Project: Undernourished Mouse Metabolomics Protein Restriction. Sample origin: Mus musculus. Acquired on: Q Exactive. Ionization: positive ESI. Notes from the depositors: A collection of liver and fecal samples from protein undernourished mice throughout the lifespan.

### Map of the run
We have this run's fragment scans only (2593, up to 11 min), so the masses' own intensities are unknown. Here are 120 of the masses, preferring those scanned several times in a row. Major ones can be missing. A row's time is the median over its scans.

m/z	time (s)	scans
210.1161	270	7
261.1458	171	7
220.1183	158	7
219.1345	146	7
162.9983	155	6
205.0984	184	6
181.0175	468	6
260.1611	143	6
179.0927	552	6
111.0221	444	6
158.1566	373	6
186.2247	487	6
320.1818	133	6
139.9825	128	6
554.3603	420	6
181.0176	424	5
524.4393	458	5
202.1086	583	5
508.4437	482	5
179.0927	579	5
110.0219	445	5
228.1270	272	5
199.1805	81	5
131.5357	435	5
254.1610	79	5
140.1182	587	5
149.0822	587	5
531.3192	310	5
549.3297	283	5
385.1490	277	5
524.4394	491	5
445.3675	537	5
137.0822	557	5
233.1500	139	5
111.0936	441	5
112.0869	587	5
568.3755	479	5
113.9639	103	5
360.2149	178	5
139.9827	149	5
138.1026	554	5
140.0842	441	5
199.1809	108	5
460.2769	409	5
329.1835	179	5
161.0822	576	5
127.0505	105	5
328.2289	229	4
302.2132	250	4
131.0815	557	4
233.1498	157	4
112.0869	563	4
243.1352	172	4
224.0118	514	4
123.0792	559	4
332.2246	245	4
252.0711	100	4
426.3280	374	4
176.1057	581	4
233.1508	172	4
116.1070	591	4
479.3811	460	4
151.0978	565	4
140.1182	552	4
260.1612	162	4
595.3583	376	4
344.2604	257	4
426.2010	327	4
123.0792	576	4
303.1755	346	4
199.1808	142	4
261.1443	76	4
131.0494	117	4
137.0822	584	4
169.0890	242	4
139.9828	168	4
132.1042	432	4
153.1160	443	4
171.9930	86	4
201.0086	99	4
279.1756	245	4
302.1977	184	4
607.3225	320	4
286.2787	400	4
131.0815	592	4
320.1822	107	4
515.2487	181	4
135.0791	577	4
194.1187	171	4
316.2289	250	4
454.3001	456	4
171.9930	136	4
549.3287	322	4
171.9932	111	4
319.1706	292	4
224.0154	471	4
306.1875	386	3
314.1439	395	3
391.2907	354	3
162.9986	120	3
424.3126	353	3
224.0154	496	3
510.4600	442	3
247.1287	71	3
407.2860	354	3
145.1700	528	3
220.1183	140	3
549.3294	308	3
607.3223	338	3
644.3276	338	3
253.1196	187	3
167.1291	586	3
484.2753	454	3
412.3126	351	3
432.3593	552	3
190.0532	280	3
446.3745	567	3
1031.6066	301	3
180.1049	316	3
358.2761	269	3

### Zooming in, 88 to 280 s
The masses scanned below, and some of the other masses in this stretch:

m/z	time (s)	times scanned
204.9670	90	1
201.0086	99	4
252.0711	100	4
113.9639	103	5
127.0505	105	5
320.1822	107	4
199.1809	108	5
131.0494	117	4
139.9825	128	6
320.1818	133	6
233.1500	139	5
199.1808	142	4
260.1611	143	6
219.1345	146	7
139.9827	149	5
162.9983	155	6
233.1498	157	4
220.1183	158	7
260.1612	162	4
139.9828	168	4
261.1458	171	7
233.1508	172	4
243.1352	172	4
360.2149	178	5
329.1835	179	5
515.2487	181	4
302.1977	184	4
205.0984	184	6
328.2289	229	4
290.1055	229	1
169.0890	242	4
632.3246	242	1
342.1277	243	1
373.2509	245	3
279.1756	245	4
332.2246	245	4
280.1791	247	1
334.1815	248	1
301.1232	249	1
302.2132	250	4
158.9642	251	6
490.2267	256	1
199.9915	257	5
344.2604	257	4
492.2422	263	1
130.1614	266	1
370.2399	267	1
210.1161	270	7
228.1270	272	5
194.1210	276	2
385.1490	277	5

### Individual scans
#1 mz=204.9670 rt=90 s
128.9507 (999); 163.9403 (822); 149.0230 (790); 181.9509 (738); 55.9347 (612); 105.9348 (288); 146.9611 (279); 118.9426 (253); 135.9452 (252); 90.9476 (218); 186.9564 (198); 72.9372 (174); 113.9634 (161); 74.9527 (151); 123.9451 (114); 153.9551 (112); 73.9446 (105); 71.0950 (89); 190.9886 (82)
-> Reads as inorganic or metal-containing ion.

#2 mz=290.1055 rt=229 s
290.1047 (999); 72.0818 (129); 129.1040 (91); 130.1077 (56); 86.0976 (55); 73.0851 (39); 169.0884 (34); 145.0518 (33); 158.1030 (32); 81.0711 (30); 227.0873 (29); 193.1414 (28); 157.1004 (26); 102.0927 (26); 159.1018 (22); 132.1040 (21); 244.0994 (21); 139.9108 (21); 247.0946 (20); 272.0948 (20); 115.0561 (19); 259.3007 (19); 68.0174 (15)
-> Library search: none. No formula scored well. Neutral losses: H2O to 272.0948, CH2O2 to 244.0994. Small ions: 159.1018 C8H15O3+, 157.1004 C12H13+.

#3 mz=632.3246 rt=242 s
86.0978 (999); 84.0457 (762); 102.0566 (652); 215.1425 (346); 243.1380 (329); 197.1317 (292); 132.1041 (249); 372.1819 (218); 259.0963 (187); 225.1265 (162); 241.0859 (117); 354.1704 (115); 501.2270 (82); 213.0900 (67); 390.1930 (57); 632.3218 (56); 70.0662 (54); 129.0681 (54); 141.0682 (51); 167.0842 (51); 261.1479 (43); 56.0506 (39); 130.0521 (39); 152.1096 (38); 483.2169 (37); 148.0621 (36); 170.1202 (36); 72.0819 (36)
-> Tentative composition C29H47N5NaO9+. This ion alone may not settle the call.

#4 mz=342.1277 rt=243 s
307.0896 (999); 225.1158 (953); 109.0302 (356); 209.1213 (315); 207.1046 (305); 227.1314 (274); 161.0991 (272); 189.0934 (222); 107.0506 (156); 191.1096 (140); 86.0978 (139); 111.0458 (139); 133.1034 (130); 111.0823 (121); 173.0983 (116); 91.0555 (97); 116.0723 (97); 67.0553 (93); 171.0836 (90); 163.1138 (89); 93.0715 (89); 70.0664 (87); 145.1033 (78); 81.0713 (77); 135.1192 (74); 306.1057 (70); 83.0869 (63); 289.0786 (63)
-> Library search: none. Candidate ion formulas, none certain: C18H20N3O2S+, score 0.42. Neutral losses: H2O + NH3 to 307.0896.

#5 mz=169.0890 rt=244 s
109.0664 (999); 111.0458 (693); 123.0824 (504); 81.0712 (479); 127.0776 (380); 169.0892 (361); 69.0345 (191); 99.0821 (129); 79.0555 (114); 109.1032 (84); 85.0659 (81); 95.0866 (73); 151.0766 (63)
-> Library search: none. No formula scored well. Neutral losses: C2H2O to 127.0776, CH2O2 to 123.0824.

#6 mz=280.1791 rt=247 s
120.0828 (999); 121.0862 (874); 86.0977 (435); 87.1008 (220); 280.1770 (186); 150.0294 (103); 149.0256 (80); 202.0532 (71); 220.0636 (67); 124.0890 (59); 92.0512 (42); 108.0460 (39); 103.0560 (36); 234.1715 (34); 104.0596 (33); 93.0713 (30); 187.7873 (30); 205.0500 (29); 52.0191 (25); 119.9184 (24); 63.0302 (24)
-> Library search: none. No formula scored well.

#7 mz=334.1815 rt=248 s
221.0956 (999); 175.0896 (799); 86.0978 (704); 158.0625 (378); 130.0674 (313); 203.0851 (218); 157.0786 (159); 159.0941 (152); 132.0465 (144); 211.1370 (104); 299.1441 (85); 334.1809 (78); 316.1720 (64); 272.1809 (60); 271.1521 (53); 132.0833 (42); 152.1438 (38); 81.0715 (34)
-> Tentative composition C14H28N3O4S+. This scan alone may not settle the call.
Fragment ions:
- 334.1809 precursor
- 221.0956 C8H17N2O3S+ (loss of C6H11NO)
- 203.0851 C8H15N2O2S+ (loss of C6H13NO2)
- 175.0896 C7H15N2OS+ (loss of C7H13NO3)
- 159.0941 C7H15N2S+ (loss of C7H13NO4)
- 158.0625 C7H12NOS+ (loss of C7H16N2O3)
- 157.0786 C7H13N2S+ (loss of C7H15NO4)
- 132.0833 C6H14NS+
Structure candidates for C14H27N3O4S [M+H]+, most likely first:
- 0.11 Met-Ala-Leu, CSCCC(N)C(=O)NC(C)C(=O)NC(CC(C)C)C(=O)O
- 0.89 not listed

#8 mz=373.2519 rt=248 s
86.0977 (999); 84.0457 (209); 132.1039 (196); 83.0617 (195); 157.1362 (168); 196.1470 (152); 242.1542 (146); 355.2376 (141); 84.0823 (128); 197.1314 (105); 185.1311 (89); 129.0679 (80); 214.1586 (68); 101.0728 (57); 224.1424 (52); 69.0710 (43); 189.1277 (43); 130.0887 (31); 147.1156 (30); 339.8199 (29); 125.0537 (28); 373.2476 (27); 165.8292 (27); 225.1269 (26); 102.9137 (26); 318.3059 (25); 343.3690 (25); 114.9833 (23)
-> Tentative composition C22H33N2O3+.

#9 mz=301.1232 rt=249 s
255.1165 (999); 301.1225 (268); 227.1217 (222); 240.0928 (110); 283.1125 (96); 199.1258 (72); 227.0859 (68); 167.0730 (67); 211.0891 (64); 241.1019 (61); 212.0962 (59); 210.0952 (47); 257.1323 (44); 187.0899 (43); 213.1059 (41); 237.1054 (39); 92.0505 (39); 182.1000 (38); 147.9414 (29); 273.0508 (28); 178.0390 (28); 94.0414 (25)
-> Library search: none. Candidate ion formulas, none certain: C13H21N2O4S+, score 0.52; C11H26O5PS+, score 0.10. The first would be C13H20N2O4S as [M+H]+. Under C13H21N2O4S+: peaks explained: 283.1125 C13H19N2O3S+, 257.1323 C12H21N2O2S+, 255.1165 C12H19N2O2S+, 227.1217 C11H19N2OS+, 227.0859 C10H15N2O2S+, 213.1059 C10H17N2OS+, 212.0962 C7H18NO4S+, 211.0891 C10H15N2OS+, 210.0952 C11H16NOS+, 199.1258 C10H19N2S+, 187.0899 C8H15N2OS+, 167.0730 C6H15O3S+. Neutral losses: CH2O2 to 255.1165, C2H2O3 to 227.1217.

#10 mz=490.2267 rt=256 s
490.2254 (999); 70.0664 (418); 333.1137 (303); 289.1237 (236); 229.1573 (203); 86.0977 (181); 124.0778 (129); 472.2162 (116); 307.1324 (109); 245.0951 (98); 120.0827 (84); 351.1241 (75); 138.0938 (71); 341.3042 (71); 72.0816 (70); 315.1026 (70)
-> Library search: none. No formula scored well. Neutral losses: H2O to 472.2162. Small ions: 72.0816 C4H10N+.

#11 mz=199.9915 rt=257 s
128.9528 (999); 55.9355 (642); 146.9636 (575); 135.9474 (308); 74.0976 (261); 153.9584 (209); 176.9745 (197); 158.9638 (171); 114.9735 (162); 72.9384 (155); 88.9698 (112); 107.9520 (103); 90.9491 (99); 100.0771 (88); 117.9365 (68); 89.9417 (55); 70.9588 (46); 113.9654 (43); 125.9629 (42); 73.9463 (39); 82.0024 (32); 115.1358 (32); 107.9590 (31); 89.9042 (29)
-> Reads as inorganic or metal-containing ion.

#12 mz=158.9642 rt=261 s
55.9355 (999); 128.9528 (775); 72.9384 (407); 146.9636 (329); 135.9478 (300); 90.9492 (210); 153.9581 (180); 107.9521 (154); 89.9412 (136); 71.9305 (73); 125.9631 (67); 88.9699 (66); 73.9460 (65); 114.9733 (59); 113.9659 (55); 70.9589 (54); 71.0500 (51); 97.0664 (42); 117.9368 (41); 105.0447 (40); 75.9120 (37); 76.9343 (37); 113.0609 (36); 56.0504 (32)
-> Reads as salt cluster ion.

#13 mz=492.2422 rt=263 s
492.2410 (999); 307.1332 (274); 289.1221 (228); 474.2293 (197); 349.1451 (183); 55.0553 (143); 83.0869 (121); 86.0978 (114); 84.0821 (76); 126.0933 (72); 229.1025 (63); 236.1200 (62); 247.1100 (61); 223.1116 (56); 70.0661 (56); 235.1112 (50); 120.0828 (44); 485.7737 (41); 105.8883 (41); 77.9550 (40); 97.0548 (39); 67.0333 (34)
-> Ion formula C21H35N5NaO7+; adduct and structure open. This ion alone may not settle the call.

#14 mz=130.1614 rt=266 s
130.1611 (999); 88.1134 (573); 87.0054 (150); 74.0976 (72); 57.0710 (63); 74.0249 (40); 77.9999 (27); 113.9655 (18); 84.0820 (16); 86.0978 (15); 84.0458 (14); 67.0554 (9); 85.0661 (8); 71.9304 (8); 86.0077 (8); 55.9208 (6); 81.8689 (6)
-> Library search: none. No formula scored well. Neutral losses: C3H6 to 88.1134, C4H8 to 74.0976.

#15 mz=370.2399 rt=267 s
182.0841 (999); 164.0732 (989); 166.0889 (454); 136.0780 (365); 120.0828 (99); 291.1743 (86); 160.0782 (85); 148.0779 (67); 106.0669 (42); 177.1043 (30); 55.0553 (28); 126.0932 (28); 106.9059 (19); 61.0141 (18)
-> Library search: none. Candidate ion formulas, none certain: C20H36NO3S+, score 0.11.

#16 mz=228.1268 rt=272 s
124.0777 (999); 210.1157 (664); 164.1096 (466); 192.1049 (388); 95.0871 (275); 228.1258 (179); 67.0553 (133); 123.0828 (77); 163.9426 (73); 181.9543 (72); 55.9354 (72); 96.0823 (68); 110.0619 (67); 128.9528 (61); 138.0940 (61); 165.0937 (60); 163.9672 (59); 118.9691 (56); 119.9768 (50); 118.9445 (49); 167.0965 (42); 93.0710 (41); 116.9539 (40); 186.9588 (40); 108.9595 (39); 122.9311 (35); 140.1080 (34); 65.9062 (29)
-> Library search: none. No formula scored well. Neutral losses: H2O to 210.1157, 2 H2O to 192.1049, CH2O2 + H2O to 164.1096.

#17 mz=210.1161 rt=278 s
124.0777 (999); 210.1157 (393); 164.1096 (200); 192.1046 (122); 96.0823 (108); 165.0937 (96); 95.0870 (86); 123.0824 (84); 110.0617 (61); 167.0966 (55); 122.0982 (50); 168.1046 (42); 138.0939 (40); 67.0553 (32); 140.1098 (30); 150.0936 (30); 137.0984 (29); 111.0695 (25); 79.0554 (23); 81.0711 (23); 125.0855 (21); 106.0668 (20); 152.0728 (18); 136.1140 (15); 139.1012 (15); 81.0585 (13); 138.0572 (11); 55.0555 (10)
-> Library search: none. No formula scored well. Neutral losses: H2O to 192.1046, CH2O2 to 164.1096.

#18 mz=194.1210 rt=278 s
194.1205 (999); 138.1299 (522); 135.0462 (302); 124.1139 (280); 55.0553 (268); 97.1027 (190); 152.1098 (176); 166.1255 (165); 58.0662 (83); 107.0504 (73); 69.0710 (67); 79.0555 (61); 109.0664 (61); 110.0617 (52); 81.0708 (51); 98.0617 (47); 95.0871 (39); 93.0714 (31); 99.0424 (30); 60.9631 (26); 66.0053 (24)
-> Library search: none. No formula scored well. Neutral losses: CO to 166.1255, C2H2O to 152.1098.

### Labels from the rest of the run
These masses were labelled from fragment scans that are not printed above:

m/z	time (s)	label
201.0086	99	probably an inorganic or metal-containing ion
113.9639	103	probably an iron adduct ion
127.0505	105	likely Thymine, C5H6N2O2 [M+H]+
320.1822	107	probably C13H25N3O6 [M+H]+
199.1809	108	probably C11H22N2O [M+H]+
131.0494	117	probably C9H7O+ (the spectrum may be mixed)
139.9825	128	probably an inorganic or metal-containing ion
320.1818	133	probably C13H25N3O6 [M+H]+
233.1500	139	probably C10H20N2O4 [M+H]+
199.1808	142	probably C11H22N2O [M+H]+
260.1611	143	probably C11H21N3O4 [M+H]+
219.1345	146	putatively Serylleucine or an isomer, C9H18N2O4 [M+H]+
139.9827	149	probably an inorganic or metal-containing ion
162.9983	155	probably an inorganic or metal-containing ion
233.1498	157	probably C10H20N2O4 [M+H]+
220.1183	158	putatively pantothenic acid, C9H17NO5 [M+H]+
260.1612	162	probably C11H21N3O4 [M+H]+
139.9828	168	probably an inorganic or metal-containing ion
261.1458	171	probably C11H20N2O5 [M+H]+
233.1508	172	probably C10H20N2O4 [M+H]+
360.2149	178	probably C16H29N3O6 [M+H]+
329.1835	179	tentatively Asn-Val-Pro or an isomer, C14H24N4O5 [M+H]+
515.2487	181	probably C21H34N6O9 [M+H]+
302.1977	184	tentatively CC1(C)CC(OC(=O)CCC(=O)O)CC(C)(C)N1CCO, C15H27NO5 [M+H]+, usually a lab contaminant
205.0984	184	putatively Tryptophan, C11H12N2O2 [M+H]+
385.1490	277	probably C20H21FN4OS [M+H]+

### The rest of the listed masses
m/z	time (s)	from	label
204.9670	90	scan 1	probably an inorganic or metal-containing ion
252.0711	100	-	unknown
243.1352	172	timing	probably [M+H-H2O]+ of the molecule that gives 261.1458 (C11H20N2O5)
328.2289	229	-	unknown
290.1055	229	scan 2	unknown
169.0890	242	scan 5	unknown
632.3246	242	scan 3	tentatively C29H47N5NaO9+
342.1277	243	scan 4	unknown
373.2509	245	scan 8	tentatively C22H33N2O3+
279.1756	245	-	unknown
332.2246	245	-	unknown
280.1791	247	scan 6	unknown
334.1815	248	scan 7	tentatively C14H28N3O4S+
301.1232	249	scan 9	unknown
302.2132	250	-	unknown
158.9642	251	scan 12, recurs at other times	probably a salt cluster ion (perhaps background, or a peak's tail)
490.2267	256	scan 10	unknown
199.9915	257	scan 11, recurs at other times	probably an inorganic or metal-containing ion (perhaps background, or a peak's tail)
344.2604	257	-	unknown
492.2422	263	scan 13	probably C21H35N5NaO7+
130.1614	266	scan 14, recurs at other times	unknown (perhaps background, or a peak's tail)
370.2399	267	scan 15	unknown
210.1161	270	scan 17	unknown
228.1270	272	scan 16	unknown
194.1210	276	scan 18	unknown

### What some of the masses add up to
- At 171 s, 2 masses probably come from one molecule, C11H20N2O5: 261.1458 [M+H]+ and 243.1352 [M+H-H2O]+.